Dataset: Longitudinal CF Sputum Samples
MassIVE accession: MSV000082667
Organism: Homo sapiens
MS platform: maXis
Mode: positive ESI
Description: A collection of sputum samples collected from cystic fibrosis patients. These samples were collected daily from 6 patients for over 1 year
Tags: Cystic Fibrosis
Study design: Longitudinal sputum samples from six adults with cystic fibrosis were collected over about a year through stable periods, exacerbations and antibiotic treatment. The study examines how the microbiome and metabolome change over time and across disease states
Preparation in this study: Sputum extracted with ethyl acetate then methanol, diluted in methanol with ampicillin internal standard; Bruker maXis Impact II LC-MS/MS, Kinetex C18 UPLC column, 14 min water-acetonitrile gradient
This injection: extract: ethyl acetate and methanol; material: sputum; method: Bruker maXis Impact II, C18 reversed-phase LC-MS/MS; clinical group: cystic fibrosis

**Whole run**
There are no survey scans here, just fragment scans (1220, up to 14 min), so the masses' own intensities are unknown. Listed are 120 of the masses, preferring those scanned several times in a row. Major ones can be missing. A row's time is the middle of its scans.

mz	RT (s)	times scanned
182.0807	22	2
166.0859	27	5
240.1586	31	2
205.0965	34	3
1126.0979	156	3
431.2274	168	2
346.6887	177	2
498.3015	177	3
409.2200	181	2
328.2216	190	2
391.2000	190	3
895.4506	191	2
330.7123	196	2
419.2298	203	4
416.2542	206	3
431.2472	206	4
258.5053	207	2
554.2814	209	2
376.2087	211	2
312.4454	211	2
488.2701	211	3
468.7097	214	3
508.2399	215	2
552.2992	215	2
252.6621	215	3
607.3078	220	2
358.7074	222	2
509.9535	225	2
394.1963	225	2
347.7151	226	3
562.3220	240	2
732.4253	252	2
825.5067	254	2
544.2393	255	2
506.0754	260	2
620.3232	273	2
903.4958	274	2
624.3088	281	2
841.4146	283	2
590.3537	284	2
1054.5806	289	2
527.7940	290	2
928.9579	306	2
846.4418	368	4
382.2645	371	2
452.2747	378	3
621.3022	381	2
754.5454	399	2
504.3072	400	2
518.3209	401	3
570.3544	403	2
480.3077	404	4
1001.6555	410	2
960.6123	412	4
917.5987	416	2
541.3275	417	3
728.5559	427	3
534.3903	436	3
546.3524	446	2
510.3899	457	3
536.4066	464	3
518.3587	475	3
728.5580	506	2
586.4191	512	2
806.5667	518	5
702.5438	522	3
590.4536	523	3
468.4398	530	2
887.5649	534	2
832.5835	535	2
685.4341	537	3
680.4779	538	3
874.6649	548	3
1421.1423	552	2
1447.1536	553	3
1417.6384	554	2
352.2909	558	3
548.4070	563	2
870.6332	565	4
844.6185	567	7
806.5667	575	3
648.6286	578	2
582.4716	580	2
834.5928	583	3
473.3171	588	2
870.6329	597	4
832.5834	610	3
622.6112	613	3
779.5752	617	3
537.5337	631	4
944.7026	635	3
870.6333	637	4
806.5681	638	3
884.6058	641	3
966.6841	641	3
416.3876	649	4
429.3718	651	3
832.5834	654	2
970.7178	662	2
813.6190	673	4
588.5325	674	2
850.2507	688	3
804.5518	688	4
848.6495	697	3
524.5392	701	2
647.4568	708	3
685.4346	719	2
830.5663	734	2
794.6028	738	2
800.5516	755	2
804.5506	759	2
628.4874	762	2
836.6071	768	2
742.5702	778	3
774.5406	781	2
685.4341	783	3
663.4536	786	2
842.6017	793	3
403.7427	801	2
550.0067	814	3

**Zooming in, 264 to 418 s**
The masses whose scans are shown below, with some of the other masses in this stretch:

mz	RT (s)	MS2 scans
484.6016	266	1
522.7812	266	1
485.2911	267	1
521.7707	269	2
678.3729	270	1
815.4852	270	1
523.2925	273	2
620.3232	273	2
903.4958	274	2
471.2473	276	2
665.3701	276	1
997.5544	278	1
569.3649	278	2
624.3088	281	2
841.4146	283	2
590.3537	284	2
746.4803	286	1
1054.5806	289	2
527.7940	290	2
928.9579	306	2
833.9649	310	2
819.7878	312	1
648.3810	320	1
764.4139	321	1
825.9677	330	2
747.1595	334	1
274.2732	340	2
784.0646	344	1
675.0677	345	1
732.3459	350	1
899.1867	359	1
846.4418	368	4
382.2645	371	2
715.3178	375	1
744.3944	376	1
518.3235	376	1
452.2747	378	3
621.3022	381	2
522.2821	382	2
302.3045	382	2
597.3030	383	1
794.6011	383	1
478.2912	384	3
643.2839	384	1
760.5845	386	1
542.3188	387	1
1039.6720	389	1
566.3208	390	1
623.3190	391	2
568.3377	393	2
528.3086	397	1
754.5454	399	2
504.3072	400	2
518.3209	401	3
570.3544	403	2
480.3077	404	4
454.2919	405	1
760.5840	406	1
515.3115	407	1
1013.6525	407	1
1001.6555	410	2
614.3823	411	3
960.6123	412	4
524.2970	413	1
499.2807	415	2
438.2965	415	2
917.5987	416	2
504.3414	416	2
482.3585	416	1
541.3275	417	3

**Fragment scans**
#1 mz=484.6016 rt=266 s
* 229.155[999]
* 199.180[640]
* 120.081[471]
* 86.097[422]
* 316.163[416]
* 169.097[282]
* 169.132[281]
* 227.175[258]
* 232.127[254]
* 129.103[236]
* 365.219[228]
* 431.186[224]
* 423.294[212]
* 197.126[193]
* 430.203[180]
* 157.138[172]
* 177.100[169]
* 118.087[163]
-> Not annotated.

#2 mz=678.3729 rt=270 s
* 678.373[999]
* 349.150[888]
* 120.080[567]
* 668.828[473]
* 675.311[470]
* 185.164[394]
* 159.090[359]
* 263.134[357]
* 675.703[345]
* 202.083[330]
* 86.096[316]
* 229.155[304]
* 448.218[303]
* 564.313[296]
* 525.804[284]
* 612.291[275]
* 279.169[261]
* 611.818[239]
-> Low-mass fragments fit 120.080 C8H10N+, 86.096 C5H12N+. Often a marker: 120.080 (phenylalanine immonium), 86.096 (leucine or isoleucine immonium); isomers are possible.

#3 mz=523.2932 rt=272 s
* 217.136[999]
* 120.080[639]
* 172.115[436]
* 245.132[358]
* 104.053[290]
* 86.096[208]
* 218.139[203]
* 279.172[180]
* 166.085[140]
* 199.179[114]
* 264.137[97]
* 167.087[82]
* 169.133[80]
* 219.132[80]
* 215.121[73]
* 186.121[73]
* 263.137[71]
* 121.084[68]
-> Likely formula C26H42N4O5S ([M+H]+, ion C26H43N4O5S+). A better scan would help confirm this.
Peak formulas, by exact mass:
86.096: C5H12N+
104.053: C4H10NS+
120.080: C8H10N+
166.085: C9H12NO2+
169.133: C9H17N2O+
172.115: C9H18NS+
199.179: C11H23N2O+
215.121: C10H19N2OS+
217.136: C10H21N2OS+
219.132: C9H19N2O4+

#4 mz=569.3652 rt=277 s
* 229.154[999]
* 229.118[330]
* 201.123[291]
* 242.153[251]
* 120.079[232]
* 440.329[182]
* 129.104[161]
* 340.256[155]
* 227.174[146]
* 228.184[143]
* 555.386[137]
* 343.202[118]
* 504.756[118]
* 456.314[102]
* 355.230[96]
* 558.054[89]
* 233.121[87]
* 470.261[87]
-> Best ion formula, uncertain: C27H49N6O7+. A better scan would help confirm this.
Peak formulas, by exact mass:
201.123: C9H17N2O3+
229.118: C10H17N2O4+
229.154: C11H21N2O3+
242.153: C16H20NO+

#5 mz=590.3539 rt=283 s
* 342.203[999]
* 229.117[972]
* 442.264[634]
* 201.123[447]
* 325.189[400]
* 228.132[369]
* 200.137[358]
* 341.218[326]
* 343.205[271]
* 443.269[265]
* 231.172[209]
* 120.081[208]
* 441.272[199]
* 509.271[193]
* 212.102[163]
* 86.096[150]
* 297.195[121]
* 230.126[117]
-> Low-mass fragments fit 86.096 C5H12N+.

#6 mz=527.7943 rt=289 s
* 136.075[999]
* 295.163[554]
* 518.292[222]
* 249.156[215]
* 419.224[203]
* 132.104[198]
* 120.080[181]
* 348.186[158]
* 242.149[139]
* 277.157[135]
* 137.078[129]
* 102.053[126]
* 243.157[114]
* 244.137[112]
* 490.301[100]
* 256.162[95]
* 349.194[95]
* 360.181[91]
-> Low-mass fragments fit 136.075 C8H10NO+, 120.080 C8H10N+. Often a marker: 136.075 (tyrosine immonium), 120.080 (phenylalanine immonium); isomers are possible.

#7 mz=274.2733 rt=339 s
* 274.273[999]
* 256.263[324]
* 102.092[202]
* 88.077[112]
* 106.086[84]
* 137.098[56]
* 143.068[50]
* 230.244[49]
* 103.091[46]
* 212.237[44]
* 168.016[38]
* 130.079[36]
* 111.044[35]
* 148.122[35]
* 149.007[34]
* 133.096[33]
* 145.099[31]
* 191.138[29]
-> Tentatively Lauryldiethanolamine, CCCCCCCCCCCCN(CCO)CCO or a related isomer (C16H35NO2, [M+H]+).
Possible structures (probability):
Lauryldiethanolamine, CCCCCCCCCCCCN(CCO)CCO as [M+H]+: 33%
Palmitic acid, CCCCCCCCCCCCCCCC(=O)O as [M+NH4]+: 27%
Methyl pentadecanoate, CCCCCCCCCCCCCCC(=O)OC as [M+NH4]+: 4%
something else: 36%
Peak formulas, by exact mass:
102.092: C5H12NO+
106.086: C4H12NO2+
212.237: C14H30N+ (C2H6O2 lost)
256.263: C16H34NO+ (H2O lost)
274.273: C16H36NO2+ precursor

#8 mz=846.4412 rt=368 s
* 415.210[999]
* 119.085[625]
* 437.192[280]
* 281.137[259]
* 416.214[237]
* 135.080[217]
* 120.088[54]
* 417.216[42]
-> Best ion formula, uncertain: C48H64NO12+. Another ion of the same compound would help confirm this.
Peak formulas, by exact mass:
119.085: C9H11+
135.080: C9H11O+
281.137: C15H21O5+
415.210: C24H31O6+

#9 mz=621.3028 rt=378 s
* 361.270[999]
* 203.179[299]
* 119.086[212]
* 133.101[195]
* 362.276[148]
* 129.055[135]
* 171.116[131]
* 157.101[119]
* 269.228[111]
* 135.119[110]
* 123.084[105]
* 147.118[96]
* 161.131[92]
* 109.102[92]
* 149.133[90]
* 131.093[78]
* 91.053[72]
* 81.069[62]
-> Composition C29H50O12P+; not identified further. A better scan would help confirm this.

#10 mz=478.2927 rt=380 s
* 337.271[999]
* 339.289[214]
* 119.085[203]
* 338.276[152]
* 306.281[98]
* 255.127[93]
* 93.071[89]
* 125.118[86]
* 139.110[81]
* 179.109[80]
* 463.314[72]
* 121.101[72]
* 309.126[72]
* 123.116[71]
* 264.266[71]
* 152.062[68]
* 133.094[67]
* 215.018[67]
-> Best ion formula, uncertain: C23H45NO7P+.

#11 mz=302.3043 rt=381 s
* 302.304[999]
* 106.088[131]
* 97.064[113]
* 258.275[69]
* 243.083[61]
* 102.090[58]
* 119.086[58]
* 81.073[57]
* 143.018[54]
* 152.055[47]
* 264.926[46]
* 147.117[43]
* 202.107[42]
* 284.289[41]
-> Likely formula C18H39NO2 ([M+H]+, ion C18H40NO2+).

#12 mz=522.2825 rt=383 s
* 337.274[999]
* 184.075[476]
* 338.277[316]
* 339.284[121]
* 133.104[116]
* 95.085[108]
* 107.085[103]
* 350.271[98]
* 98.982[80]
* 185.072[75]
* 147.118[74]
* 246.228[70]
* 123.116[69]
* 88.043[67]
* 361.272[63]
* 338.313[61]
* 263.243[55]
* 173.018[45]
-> Composition C24H45NO9P+; not identified further.

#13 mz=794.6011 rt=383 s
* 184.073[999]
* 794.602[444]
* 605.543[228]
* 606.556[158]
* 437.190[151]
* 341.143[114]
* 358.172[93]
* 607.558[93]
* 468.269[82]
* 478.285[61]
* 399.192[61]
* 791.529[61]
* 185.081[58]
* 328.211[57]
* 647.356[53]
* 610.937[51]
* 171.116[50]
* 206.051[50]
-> [M+H]+ of PC O-38:5, C46H84NO7P (rule-based lipid annotation). Sum composition; the individual chains are not resolved.
Peak formulas, by exact mass:
171.116: C13H15+
184.073: C5H15NO4P+
185.081: C9H13O4+
399.192: C20H32O6P+
606.556: C35H77NO4P+
794.602: C46H85NO7P+ precursor

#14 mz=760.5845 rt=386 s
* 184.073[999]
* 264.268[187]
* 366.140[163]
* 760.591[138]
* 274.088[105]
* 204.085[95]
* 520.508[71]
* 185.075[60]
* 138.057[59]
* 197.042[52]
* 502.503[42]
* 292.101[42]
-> PC 34:1, C42H82NO8P, [M+H]+; phosphatidylcholine by its class-specific fragments.
Peak formulas, by exact mass:
184.073: C5H15NO4P+
204.085: C8H14NO5+
264.268: C18H34N+
520.508: C34H66NO2+
760.591: C42H83NO8P+ precursor

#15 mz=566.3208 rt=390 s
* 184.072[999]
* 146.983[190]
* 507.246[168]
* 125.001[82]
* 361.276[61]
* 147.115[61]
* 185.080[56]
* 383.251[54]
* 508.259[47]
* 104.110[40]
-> Composition C28H50NNaO7P+; not identified further. Likely class: Glycerophospholipids.
Peak formulas, by exact mass:
146.983: C4H4O4P+
185.080: C9H13O4+
507.246: C25H41NaO7P+ (C3H9N lost)

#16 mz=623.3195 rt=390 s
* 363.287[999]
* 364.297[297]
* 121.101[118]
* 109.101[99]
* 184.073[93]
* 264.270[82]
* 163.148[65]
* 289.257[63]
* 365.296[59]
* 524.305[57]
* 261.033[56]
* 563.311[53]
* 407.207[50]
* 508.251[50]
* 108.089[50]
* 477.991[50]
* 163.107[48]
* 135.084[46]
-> Best ion formula, uncertain: C29H52O12P+. A better scan would help confirm this.

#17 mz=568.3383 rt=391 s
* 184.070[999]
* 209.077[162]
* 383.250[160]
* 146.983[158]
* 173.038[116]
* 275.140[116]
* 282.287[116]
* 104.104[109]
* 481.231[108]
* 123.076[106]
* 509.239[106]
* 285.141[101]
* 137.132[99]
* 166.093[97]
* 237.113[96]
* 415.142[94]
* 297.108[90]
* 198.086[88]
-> Composition C30H51NO7P+; not identified further. A better scan would help confirm this.

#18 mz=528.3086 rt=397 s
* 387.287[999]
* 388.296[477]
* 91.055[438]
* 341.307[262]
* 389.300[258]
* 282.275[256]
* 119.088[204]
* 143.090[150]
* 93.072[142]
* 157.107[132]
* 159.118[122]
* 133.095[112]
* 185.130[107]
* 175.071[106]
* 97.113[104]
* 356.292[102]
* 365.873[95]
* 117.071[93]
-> LPE 22:5, C27H46NO7P, [M+H]+; lysophosphatidylethanolamine by its class-specific fragments.
Peak formulas, by exact mass:
341.307: C24H39N+•
356.292: C24H38NO+
387.287: C25H39O3+
388.296: C21H43NO3P+

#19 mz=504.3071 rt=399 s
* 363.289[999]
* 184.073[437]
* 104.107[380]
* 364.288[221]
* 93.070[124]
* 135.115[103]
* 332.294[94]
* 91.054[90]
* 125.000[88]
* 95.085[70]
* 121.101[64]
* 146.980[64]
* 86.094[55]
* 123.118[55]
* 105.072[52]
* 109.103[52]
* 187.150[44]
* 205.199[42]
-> Composition C25H47NO7P+; not identified further. Likely class: Glycerophospholipids.
Peak formulas, by exact mass:
91.054: C7H7+
93.070: C7H9+
95.085: C7H11+
104.107: C5H14NO+
121.101: C9H13+
125.000: C2H6O4P+
184.073: C5H15NO4P+
332.294: C22H38NO+
363.289: C23H39O3+

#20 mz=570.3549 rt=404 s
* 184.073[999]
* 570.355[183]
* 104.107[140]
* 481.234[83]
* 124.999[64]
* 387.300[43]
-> A weak lead: LPC 22:5, C30H52NO7P, [M+H]+.
Peak formulas, by exact mass:
104.107: C5H14NO+
124.999: C2H6O4P+
184.073: C5H15NO4P+
387.300: C22H44O3P+
570.355: C30H53NO7P+ precursor

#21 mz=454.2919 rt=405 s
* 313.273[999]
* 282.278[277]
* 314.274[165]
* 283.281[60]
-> Lipid: LPE 16:0 (C21H44NO7P, [M+H]+).
Peak formulas, by exact mass:
282.278: C18H36NO+
313.273: C19H37O3+

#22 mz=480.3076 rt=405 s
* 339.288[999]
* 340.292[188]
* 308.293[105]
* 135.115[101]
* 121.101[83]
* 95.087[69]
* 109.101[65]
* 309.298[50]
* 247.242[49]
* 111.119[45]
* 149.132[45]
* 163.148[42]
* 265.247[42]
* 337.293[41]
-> Level 3: LPE 18:1 | C23H46NO7P | [M+H]+.
Peak formulas, by exact mass:
109.101: C8H13+
121.101: C9H13+
149.132: C11H17+
163.148: C12H19+
308.293: C20H38NO+
339.288: C21H39O3+

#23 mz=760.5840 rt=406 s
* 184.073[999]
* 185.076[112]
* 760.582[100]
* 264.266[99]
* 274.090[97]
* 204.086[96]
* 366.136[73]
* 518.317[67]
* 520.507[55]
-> Level 3: PC 34:1 | C42H82NO8P | [M+H]+.
Peak formulas, by exact mass:
184.073: C5H15NO4P+
204.086: C8H14NO5+
520.507: C34H66NO2+
760.582: C42H83NO8P+ precursor

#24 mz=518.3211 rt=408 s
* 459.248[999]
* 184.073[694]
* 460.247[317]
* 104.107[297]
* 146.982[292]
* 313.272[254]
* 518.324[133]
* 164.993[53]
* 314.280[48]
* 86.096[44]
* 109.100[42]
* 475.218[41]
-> Composition C24H50NNaO7P+; not identified further. Likely class: Glycerophospholipids.
Peak formulas, by exact mass:
86.096: C5H12N+
104.107: C5H14NO+
109.100: C8H13+
146.982: C2H5NaO4P+
313.272: C19H37O3+
518.324: C24H50NNaO7P+ precursor

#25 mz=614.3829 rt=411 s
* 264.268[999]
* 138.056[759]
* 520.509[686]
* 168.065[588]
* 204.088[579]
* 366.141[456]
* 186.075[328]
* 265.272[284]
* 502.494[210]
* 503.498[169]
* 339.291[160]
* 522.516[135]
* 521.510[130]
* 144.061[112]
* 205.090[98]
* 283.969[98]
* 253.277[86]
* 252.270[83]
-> Low-mass fragments fit 168.065 C8H10NO3+.

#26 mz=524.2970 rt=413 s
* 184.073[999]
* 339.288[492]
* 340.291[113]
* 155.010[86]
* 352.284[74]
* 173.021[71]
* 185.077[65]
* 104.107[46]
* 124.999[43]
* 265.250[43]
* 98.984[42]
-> Lipid LPS 18:1 (C24H46NO9P, [M+H]+); chains and positions are not fixed.
Peak formulas, by exact mass:
98.984: H4O4P+
104.107: C5H14NO+
124.999: C2H6O4P+
155.010: C3H8O5P+
173.021: C3H10O6P+
184.073: C5H15NO4P+
339.288: C21H39O3+
352.284: C21H38NO3+

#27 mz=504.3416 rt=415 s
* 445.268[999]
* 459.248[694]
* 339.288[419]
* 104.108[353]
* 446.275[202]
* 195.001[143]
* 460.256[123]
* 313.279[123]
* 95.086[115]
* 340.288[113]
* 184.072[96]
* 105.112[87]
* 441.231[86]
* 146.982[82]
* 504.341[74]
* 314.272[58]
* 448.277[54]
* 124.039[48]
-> Likely formula C24H52NO6P ([M+Na]+, ion C24H52NNaO6P+). Likely class: Glycerophospholipids.
Peak formulas, by exact mass:
95.086: C7H11+
104.108: C5H14NO+
124.039: C6H6NO2+
146.982: C2H5NaO4P+
195.001: C3H9NaO6P+
339.288: C21H39O3+
445.268: C21H43NaO6P+ (C3H9N lost)
504.341: C24H52NNaO6P+ precursor

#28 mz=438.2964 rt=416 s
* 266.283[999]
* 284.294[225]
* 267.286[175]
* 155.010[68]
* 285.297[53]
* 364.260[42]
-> LPE O-16:1, C21H44NO6P, [M+H]+ (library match).
Peak formulas, by exact mass:
155.010: C3H8O5P+
266.283: C18H36N+
284.294: C18H38NO+
364.260: C18H39NO4P+ (C3H6O2 lost)

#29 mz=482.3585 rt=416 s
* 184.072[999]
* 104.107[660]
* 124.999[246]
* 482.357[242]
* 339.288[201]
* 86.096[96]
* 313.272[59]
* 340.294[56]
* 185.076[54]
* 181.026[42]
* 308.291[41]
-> Appears at about the same time as scan 27, and together they fit one molecule, C24H52NO6P, as [M+Na]+ there and [M+H]+ here. [M+H]+ of C24H52NO6P. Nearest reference: LPC O-16:0; the fit is partial.
Peak formulas, by exact mass:
86.096: C5H12N+
104.107: C5H14NO+
124.999: C2H6O4P+
184.072: C5H15NO4P+
482.357: C24H53NO6P+ precursor

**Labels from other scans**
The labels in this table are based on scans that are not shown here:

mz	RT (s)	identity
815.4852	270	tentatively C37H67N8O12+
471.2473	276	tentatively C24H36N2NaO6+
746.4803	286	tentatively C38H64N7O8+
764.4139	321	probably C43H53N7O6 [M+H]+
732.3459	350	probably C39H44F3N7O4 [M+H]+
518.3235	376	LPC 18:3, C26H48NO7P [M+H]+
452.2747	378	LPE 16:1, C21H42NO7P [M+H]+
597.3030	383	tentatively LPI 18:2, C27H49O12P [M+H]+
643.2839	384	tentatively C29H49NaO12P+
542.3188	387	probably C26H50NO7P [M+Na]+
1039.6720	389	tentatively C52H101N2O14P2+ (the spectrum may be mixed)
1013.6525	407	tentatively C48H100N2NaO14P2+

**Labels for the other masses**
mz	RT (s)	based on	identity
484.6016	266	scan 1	unknown
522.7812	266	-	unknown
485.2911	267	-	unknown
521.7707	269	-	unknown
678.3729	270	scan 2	unknown
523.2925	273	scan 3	probably C26H42N4O5S [M+H]+
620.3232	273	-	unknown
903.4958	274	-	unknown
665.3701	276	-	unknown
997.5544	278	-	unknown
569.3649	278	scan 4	tentatively C27H49N6O7+
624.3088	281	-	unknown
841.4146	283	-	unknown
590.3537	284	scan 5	unknown
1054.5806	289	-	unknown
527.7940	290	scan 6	unknown
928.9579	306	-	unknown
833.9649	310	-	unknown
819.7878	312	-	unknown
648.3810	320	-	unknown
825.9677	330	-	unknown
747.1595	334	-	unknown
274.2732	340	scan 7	tentatively Lauryldiethanolamine or an isomer, C16H35NO2 [M+H]+, usually a lab contaminant
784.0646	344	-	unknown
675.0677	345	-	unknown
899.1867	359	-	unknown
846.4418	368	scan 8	tentatively C48H64NO12+
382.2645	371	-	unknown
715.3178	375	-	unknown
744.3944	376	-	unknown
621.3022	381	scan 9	probably C29H50O12P+
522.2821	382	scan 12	probably C24H45NO9P+
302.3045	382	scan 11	probably C18H39NO2 [M+H]+
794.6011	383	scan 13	PC O-38:5, C46H84NO7P [M+H]+
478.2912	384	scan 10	tentatively C23H45NO7P+
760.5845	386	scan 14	PC 34:1, C42H82NO8P [M+H]+
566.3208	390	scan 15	C28H50NNaO7P+
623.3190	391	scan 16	tentatively C29H52O12P+
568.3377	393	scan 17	probably C30H51NO7P+
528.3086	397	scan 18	LPE 22:5, C27H46NO7P [M+H]+
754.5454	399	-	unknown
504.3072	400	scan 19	C25H47NO7P+
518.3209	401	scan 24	C24H50NNaO7P+
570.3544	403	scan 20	tentatively LPC 22:5, C30H52NO7P [M+H]+
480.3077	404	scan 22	LPE 18:1, C23H46NO7P [M+H]+
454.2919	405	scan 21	LPE 16:0, C21H44NO7P [M+H]+
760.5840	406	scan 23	PC 34:1, C42H82NO8P [M+H]+
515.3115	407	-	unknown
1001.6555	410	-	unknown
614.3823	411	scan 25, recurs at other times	unknown (perhaps background, or a peak's tail)
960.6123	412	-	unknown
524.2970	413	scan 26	LPS 18:1, C24H46NO9P [M+H]+
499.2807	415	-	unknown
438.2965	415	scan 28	putatively LPE O-16:1, C21H44NO6P [M+H]+
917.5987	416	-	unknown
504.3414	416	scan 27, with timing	probably [M+Na]+ of the molecule that gives 482.3585 (tentatively LPC O-16:0 or an isomer)
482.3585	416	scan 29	tentatively LPC O-16:0 or an isomer, C24H52NO6P [M+H]+
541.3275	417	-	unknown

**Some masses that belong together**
- At 416 s, 2 masses probably come from one molecule, tentatively LPC O-16:0 or an isomer (C24H52NO6P): 482.3585 [M+H]+ and 504.3414 [M+Na]+.